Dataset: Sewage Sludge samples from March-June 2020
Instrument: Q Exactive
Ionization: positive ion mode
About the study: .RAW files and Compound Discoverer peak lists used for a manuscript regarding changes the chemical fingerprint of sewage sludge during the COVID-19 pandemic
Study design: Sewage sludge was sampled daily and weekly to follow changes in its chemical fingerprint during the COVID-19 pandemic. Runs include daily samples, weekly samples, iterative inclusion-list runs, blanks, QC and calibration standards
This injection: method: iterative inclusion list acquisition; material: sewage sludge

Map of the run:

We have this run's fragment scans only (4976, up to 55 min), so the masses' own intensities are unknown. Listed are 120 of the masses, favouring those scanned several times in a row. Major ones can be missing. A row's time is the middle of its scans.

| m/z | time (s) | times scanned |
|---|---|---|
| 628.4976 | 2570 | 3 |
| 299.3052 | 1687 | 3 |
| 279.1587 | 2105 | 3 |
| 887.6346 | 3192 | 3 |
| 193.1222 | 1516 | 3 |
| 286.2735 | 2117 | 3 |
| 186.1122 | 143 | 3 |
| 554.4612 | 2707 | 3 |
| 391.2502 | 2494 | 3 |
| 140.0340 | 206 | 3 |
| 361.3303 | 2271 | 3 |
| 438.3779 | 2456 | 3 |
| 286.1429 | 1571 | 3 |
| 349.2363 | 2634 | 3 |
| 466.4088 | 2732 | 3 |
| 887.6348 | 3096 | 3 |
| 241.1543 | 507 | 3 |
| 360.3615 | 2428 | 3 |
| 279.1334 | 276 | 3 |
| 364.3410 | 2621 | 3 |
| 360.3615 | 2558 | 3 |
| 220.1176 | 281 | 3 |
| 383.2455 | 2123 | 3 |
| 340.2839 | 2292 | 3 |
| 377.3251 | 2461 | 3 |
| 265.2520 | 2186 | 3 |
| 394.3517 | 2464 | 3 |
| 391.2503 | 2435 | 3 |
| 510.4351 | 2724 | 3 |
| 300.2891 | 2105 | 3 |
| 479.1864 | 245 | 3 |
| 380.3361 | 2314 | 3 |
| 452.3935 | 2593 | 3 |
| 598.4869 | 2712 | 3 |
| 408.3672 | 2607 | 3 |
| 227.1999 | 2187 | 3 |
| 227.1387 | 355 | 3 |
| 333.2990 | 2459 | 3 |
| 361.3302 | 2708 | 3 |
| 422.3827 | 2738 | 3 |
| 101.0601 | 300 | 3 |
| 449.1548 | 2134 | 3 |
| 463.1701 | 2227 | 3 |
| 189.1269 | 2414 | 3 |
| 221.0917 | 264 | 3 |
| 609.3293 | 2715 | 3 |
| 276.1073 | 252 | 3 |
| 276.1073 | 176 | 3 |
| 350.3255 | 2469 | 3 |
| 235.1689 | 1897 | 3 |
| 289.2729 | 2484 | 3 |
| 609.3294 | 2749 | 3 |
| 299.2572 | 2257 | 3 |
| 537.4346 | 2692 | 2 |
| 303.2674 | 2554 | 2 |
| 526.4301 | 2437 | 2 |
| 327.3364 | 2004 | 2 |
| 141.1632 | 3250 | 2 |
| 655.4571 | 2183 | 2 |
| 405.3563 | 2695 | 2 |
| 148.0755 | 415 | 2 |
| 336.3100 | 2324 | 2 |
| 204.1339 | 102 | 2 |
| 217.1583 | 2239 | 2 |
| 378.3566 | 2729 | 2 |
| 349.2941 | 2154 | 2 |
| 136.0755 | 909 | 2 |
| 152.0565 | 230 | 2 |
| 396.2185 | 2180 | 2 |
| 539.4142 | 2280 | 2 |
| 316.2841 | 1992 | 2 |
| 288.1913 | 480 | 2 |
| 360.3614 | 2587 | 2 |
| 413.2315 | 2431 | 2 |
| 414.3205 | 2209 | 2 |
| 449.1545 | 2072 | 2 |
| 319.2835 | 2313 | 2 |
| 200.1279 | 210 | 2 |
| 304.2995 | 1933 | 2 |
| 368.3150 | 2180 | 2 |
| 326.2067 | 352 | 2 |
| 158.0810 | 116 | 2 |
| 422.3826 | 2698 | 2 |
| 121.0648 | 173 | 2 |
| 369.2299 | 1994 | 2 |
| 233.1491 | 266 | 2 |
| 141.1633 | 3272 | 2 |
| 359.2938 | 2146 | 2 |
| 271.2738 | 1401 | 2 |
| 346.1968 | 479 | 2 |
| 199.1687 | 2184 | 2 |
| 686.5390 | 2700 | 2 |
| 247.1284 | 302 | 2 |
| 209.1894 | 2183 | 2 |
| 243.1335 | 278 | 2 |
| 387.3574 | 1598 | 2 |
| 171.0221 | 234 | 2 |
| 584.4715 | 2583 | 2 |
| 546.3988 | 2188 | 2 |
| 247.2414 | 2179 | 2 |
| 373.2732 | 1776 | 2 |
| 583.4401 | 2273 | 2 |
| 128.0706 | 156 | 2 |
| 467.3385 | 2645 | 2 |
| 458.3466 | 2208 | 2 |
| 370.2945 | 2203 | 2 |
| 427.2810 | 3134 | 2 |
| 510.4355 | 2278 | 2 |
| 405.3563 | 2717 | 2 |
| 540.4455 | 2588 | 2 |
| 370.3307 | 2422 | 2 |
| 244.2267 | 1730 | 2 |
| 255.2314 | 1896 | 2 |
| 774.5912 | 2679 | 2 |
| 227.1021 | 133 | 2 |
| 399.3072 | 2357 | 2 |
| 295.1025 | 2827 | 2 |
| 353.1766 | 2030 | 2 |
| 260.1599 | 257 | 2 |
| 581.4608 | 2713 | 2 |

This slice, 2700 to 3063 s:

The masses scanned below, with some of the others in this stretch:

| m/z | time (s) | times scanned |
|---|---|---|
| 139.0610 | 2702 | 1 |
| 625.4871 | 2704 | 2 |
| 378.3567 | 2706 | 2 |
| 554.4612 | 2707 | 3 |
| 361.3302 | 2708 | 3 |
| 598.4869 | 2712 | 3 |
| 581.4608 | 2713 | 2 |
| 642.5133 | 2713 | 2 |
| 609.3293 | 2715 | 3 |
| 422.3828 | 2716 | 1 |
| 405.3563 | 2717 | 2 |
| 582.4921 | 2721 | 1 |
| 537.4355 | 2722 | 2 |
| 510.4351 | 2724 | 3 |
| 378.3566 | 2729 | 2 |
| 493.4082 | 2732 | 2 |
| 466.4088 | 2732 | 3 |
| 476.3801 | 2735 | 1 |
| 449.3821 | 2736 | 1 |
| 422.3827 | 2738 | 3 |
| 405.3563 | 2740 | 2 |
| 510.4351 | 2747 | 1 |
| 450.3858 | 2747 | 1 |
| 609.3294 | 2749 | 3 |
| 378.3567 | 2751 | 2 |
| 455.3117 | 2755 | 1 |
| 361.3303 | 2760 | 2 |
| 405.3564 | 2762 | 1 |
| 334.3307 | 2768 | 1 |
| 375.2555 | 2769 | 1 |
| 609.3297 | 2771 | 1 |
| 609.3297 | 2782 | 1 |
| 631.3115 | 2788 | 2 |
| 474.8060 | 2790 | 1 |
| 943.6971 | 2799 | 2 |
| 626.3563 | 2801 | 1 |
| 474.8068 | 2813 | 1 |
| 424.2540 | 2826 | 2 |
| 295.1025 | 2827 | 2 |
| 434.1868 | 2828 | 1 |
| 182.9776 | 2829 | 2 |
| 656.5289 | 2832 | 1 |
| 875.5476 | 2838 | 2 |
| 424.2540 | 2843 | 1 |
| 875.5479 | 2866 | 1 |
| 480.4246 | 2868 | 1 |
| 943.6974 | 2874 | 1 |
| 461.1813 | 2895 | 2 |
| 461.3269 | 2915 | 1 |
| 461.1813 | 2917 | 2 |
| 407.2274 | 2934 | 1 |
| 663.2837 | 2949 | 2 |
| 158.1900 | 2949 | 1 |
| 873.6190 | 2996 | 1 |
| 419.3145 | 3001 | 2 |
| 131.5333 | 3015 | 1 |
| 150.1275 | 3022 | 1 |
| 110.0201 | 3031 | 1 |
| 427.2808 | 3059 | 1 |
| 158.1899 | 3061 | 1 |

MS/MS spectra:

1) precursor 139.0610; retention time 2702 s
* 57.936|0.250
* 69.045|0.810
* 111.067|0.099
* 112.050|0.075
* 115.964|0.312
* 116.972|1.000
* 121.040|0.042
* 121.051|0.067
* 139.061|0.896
Fragments with one fitting formula: 121.051 C5H5N4+, 112.050 C4H6N3O+, 111.067 C4H7N4+.

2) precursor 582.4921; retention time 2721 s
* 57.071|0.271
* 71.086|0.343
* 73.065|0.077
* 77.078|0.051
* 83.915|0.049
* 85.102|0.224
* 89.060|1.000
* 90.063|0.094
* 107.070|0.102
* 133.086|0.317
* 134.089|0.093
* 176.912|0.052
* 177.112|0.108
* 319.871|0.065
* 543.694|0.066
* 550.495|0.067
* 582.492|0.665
Tentatively CCCCCCCCCCCCCCCCCOCCOCCOCCOCCOCCOCCOCCO or a related isomer (C31H64O8, [M+NH4]+). Likely class: Organooxygen compounds.
Annotated peaks: m/z 582.492 C31H68NO8+ precursor; m/z 107.070 C4H11O3+; m/z 85.102 C6H13+; m/z 73.065 C4H9O+; m/z 71.086 C5H11+; m/z 57.071 C4H9+

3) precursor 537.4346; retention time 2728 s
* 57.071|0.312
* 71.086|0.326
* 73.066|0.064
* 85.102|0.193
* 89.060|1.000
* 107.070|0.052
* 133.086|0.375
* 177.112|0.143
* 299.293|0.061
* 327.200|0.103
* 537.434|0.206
C29H61O8+; most likely C29H60O8 as [M+H]+. No structure assigned. Likely class: Organooxygen compounds.
Annotated peaks: m/z 537.434 C29H61O8+ precursor; m/z 107.070 C4H11O3+; m/z 85.102 C6H13+; m/z 73.066 C4H9O+; m/z 71.086 C5H11+; m/z 57.071 C4H9+
Candidates for C29H60O8 [M+H]+, with the chance of each: CCCCCCCCCCCCCCCOCCOCCOCCOCCOCCOCCOCCO: 47%; CC(C)CCCC(C)CCCC(C)CCOCCOCCOCCOCCOCCOCCOCCO: 4%; none of these: 49%

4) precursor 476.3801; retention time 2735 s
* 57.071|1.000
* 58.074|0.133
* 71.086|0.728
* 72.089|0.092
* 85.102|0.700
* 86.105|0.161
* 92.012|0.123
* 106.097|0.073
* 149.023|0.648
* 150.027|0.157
Tentatively CC(C)CCCCCCCCCCOC(=O)c1ccccc1C(=O)OCCCCCCC(C)C or a related isomer (C30H50O4, [M+H]+). Likely class: Benzene and substituted derivatives. What was isolated is the M+1 isotope of that ion.

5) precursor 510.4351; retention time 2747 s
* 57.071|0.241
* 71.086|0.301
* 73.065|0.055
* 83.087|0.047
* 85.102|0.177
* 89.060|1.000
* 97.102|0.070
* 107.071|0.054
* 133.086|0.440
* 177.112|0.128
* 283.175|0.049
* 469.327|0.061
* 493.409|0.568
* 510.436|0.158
C27H60NO7+; most likely C27H56O7 as [M+NH4]+. No structure assigned. Likely class: Organooxygen compounds.
Annotated peaks: m/z 510.436 C27H60NO7+ precursor; m/z 107.071 C4H11O3+; m/z 97.102 C7H13+; m/z 85.102 C6H13+; m/z 83.087 C6H11+; m/z 73.065 C4H9O+; m/z 71.086 C5H11+; m/z 57.071 C4H9+
Candidates for C27H56O7 [M+NH4]+, with the chance of each: CCCCCCCCCCCCCCCOCCOCCOCCOCCOCCOCCO: 57%; none of these: 43%

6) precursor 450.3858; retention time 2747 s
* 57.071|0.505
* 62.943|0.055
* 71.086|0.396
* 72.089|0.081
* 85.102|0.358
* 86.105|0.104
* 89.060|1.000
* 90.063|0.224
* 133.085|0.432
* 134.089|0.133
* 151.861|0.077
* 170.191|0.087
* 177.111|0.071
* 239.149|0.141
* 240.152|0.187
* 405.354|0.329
Tentatively CCCCCCCCCCCCCCCOCCOCCOCCOCCOCCO or a related isomer (C25H52O6, [M+H]+). What was isolated is the M+1 isotope of that ion.

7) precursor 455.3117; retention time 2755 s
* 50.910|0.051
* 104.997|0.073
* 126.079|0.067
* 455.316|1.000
Ion formula C27H44NaO4+; adduct and structure open. Another ion of the same compound would help confirm this.

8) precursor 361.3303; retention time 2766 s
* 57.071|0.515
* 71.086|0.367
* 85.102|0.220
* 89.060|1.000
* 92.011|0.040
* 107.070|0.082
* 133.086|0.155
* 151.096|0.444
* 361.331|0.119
C21H45O4+; most likely C21H44O4 as [M+H]+. No structure assigned. Likely class: Organooxygen compounds.
Annotated peaks: m/z 361.331 C21H45O4+ precursor; m/z 151.096 C6H15O4+; m/z 107.070 C4H11O3+; m/z 85.102 C6H13+; m/z 71.086 C5H11+; m/z 57.071 C4H9+
Candidates for C21H44O4 [M+H]+, with the chance of each: 2-[2-(2-pentadecoxyethoxy)ethoxy]ethanol, CCCCCCCCCCCCCCCOCCOCCOCCO: 60%; none of these: 40%

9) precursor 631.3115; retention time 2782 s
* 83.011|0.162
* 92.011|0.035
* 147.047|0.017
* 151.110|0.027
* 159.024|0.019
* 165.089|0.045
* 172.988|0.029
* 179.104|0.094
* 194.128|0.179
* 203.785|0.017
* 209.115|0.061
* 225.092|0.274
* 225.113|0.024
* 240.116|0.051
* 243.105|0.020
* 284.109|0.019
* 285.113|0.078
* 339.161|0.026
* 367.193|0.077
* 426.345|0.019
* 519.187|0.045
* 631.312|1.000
Formula candidates: C29H52NaO11S+ 0.16.

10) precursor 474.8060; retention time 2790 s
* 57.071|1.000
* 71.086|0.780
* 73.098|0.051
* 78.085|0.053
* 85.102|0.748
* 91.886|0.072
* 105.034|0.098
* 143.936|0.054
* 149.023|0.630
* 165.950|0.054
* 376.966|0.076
Fragments with one fitting formula: 149.023 C8H5O3+, 85.102 C6H13+, 71.086 C5H11+.

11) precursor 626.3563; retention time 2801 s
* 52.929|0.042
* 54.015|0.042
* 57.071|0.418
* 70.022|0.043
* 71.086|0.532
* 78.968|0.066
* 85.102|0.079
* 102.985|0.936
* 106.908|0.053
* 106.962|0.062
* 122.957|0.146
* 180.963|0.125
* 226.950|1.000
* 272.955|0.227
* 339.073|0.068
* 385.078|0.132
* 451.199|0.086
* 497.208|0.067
Ion formula probably C30H60NO6S3+.
Annotated peaks: m/z 497.208 C22H41O6S3+; m/z 180.963 C4H5O4S2+; m/z 122.957 C2H3O2S2+; m/z 106.962 C2H3OS2+; m/z 102.985 C3H3O2S+; m/z 85.102 C6H13+; m/z 78.968 CH3S2+; m/z 71.086 C5H11+; m/z 57.071 C4H9+
Candidates for C30H56O6S3 [M+NH4]+, with the chance of each: CCCCC(CC)COC(=O)CSSC(SCC(=O)OCC(CC)CCCC)C(=O)OCC(CC)CCCC (in silico): 13%; none of these: 87%

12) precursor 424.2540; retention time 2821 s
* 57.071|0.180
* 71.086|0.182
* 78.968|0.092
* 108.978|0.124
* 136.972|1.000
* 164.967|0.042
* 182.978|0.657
C20H42NO4S2+; most likely C20H38O4S2 as [M+NH4]+. No structure assigned.
Annotated peaks: m/z 182.978 C4H7O4S2+; m/z 164.967 C4H5O3S2+; m/z 136.972 C3H5O2S2+; m/z 108.978 C2H5OS2+; m/z 78.968 CH3S2+; m/z 71.086 C5H11+; m/z 57.071 C4H9+
Candidates for C20H38O4S2 [M+NH4]+, with the chance of each: CCCCC(CC)COC(=O)CSSCC(=O)OCC(CC)CCCC: 21%; CC(C)CCCCCOC(=O)CSSCC(=O)OCCCCCC(C)C: 7%; octyl 2-[(2-octoxy-2-oxoethyl)disulfanyl]acetate, CCCCCCCCOC(=O)CSSCC(=O)OCCCCCCCC: 4%; CCCCCC(CC)OC(=O)CSSCC(=O)OC(CC)CCCCC: 4%; none of these: 64%

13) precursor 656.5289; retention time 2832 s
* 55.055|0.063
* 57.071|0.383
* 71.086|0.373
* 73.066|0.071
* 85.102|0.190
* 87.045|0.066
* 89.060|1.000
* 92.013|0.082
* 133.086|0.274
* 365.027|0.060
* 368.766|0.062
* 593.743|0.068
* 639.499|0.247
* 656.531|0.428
Tentatively CCCCCCCCCCCCCCCCOCCOCCOCCOCCOCCOCCOCCOCCOCCO or a related isomer (C34H70O10, [M+NH4]+).
Annotated peaks: m/z 656.531 C34H74NO10+ precursor; m/z 87.045 C4H7O2+; m/z 85.102 C6H13+; m/z 73.066 C4H9O+; m/z 71.086 C5H11+; m/z 57.071 C4H9+; m/z 55.055 C4H7+

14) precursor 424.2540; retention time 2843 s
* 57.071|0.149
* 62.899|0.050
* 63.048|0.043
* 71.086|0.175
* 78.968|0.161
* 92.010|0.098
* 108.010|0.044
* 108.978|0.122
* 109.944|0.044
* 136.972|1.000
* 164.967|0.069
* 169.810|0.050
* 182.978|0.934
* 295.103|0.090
C20H42NO4S2+; most likely C20H38O4S2 as [M+NH4]+. No structure assigned.
Annotated peaks: m/z 182.978 C4H7O4S2+; m/z 164.967 C4H5O3S2+; m/z 136.972 C3H5O2S2+; m/z 108.978 C2H5OS2+; m/z 78.968 CH3S2+; m/z 71.086 C5H11+; m/z 57.071 C4H9+
Candidates for C20H38O4S2 [M+NH4]+, with the chance of each: CCCCC(CC)COC(=O)CSSCC(=O)OCC(CC)CCCC: 21%; CC(C)CCCCCOC(=O)CSSCC(=O)OCCCCCC(C)C: 7%; octyl 2-[(2-octoxy-2-oxoethyl)disulfanyl]acetate, CCCCCCCCOC(=O)CSSCC(=O)OCCCCCCCC: 4%; CCCCCC(CC)OC(=O)CSSCC(=O)OC(CC)CCCCC: 4%; none of these: 64%

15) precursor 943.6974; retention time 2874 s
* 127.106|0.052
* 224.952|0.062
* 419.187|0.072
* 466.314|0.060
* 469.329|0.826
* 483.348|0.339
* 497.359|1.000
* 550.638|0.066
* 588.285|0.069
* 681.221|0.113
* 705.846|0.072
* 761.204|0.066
Ion formula probably C58H96NaO8+.
Annotated peaks: m/z 483.348 C31H47O4+; m/z 469.329 C28H46NaO4+; m/z 419.187 C26H27O5+

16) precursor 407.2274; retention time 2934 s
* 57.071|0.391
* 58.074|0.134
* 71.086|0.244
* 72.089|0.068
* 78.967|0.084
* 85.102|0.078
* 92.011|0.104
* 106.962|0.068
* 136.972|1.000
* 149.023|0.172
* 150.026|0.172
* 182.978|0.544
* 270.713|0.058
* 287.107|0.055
C20H39O4S2+; most likely C20H38O4S2 as [M+H]+. No structure assigned.
Annotated peaks: m/z 182.978 C4H7O4S2+; m/z 136.972 C3H5O2S2+; m/z 106.962 C2H3OS2+; m/z 85.102 C6H13+; m/z 78.967 CH3S2+; m/z 71.086 C5H11+; m/z 57.071 C4H9+
Candidates for C20H38O4S2 [M+H]+, with the chance of each: CCCCC(CC)COC(=O)CSSCC(=O)OCC(CC)CCCC: 40%; CC(C)CCCCCOC(=O)CSSCC(=O)OCCCCCC(C)C: 6%; octyl 2-[(2-octoxy-2-oxoethyl)disulfanyl]acetate, CCCCCCCCOC(=O)CSSCC(=O)OCCCCCCCC: 4%; none of these: 50%

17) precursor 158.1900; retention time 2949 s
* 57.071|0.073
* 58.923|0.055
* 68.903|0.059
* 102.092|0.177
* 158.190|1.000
Ion formula probably C10H24N+. This scan alone may not settle the call.

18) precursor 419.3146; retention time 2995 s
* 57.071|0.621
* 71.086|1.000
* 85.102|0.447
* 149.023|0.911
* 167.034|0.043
C26H42O4, seen as [M+H]+. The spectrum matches Diisononyl phthalate, CC(C)CCCCCCOC(=O)c1ccccc1C(=O)OCCCCCCC(C)C (MSI level 2). Isomers are not excluded.
Annotated peaks: m/z 149.023 C8H5O3+; m/z 85.102 C6H13+; m/z 71.086 C5H11+; m/z 57.071 C4H9+

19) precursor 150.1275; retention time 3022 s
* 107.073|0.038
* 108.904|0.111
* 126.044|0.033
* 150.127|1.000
Ion formula probably C10H16N+.

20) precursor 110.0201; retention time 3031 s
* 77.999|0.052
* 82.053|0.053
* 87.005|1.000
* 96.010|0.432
Reads as inorganic or metal-containing ion.

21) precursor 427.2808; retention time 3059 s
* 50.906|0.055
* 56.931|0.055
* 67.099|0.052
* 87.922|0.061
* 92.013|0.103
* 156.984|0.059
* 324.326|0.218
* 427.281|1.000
Ion formula C25H40NaO4+; adduct and structure open. Another ion of the same compound would help confirm this.

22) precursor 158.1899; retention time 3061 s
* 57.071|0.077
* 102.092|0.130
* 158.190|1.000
Ion formula C10H24N+; adduct and structure open.

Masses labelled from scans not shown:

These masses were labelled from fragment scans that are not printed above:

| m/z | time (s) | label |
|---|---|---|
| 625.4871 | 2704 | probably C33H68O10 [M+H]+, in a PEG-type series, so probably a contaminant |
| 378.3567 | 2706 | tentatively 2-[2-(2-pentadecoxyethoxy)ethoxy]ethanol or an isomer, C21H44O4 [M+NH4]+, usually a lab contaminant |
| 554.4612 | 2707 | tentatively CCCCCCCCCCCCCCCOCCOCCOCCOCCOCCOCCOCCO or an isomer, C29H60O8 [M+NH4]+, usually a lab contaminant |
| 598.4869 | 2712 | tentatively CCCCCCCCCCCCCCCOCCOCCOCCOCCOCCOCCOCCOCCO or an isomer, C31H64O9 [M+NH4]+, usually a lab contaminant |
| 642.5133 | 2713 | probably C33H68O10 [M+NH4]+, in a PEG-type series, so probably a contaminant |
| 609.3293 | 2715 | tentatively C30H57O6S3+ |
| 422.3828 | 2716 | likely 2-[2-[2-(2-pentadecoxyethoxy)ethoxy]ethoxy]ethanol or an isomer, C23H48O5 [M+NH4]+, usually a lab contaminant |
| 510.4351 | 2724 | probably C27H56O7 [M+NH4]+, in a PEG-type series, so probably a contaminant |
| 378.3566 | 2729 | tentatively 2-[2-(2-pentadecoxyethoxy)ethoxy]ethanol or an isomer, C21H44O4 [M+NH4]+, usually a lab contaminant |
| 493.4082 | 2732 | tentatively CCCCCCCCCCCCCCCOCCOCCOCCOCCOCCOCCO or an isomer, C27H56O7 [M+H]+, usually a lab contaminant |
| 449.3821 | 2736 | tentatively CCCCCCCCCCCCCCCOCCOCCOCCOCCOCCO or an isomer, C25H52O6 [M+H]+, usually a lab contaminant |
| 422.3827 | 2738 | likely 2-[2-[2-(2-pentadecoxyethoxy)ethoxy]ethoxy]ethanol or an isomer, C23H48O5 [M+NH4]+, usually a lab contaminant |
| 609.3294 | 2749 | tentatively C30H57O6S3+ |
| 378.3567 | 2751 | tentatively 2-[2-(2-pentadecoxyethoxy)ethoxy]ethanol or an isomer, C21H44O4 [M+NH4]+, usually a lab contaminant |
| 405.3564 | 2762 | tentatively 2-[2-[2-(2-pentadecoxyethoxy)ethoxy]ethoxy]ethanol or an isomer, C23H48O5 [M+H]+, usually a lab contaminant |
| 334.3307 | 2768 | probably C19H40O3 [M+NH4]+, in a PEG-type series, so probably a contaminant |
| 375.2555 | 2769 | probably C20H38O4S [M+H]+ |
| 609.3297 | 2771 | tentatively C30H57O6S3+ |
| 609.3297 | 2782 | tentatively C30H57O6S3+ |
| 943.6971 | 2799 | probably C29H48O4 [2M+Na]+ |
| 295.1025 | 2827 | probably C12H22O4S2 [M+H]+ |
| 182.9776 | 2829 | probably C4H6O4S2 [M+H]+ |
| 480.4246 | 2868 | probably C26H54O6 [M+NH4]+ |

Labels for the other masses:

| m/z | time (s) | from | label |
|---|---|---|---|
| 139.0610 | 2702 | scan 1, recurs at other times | unknown (perhaps background, or a peak's tail) |
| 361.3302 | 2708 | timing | probably [M+H]+ of the molecule that gives 378.3567 (tentatively 2-[2-(2-pentadecoxyethoxy)ethoxy]ethanol or an isomer), usually a lab contaminant |
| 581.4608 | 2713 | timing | probably [M+H]+ of the molecule that gives 598.4869 (tentatively CCCCCCCCCCCCCCCOCCOCCOCCOCCOCCOCCOCCOCCO or an isomer), usually a lab contaminant |
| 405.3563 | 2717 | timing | probably [M+H]+ of the molecule that gives 422.3828 (C23H48O5), usually a lab contaminant |
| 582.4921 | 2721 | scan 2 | tentatively CCCCCCCCCCCCCCCCCOCCOCCOCCOCCOCCOCCOCCO or an isomer, C31H64O8 [M+NH4]+, usually a lab contaminant |
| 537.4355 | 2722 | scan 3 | probably C29H60O8 [M+H]+, in a PEG-type series, so probably a contaminant |
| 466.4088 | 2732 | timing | probably [M+NH4]+ of the molecule that gives 449.3821 (tentatively CCCCCCCCCCCCCCCOCCOCCOCCOCCOCCO or an isomer), usually a lab contaminant |
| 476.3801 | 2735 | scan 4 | perhaps an isotope peak of C30H51O4+ |
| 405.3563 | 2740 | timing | probably [M+H]+ of the molecule that gives 422.3827 (C23H48O5), usually a lab contaminant |
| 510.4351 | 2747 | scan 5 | probably C27H56O7 [M+NH4]+, in a PEG-type series, so probably a contaminant |
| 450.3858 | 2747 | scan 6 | perhaps an isotope peak of C25H53O6+ |
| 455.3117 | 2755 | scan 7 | probably C27H44NaO4+ |
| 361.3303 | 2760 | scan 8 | probably C21H44O4 [M+H]+, in a PEG-type series, so probably a contaminant |
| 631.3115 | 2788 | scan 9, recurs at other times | unknown (perhaps background, or a peak's tail) |
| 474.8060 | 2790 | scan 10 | unknown |
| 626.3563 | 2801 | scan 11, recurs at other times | tentatively C30H60NO6S3+ (perhaps background, or a peak's tail) |
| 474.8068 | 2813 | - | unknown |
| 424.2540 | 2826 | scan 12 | probably C20H38O4S2 [M+NH4]+ |
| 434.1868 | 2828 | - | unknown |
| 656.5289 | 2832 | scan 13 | tentatively CCCCCCCCCCCCCCCCOCCOCCOCCOCCOCCOCCOCCOCCOCCO or an isomer, C34H70O10 [M+NH4]+, usually a lab contaminant |
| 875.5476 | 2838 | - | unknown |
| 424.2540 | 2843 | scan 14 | probably C20H38O4S2 [M+NH4]+ |
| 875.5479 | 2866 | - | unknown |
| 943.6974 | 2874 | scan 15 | tentatively C58H96NaO8+ |
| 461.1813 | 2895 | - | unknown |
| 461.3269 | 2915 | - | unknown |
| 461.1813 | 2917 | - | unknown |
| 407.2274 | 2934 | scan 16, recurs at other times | probably C20H38O4S2 [M+H]+ (perhaps background, or a peak's tail) |
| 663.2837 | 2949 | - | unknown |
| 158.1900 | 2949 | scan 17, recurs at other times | tentatively C10H24N+ (perhaps background, or a peak's tail) |
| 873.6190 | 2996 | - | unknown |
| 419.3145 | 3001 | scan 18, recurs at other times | putatively Diisononyl phthalate or an isomer, C26H42O4 [M+H]+, usually a lab contaminant (perhaps background, or a peak's tail) |
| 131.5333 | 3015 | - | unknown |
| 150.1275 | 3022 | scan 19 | tentatively C10H16N+ |
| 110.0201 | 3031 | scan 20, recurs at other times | probably an inorganic or metal-containing ion (perhaps background, or a peak's tail) |
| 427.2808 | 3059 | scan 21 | probably C25H40NaO4+ |
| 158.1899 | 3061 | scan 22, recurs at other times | probably C10H24N+ (perhaps background, or a peak's tail) |

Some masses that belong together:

- At 2706 s, 2 masses probably come from one molecule, tentatively 2-[2-(2-pentadecoxyethoxy)ethoxy]ethanol or an isomer (C21H44O4), usually a lab contaminant: 378.3567 [M+NH4]+ and 361.3302 [M+H]+.
- At 2712 s, 2 masses probably come from one molecule, tentatively CCCCCCCCCCCCCCCOCCOCCOCCOCCOCCOCCOCCOCCO or an isomer (C31H64O9), usually a lab contaminant: 598.4869 [M+NH4]+ and 581.4608 [M+H]+.
- At 2716 s, 2 masses probably come from one molecule, likely 2-[2-[2-(2-pentadecoxyethoxy)ethoxy]ethoxy]ethanol or an isomer (C23H48O5), usually a lab contaminant: 422.3828 [M+NH4]+ and 405.3563 [M+H]+.
- At 2736 s, 2 masses probably come from one molecule, tentatively CCCCCCCCCCCCCCCOCCOCCOCCOCCOCCO or an isomer (C25H52O6), usually a lab contaminant: 449.3821 [M+H]+ and 466.4088 [M+NH4]+.
- At 2738 s, 2 masses probably come from one molecule, likely 2-[2-[2-(2-pentadecoxyethoxy)ethoxy]ethoxy]ethanol or an isomer (C23H48O5), usually a lab contaminant: 422.3827 [M+NH4]+ and 405.3563 [M+H]+.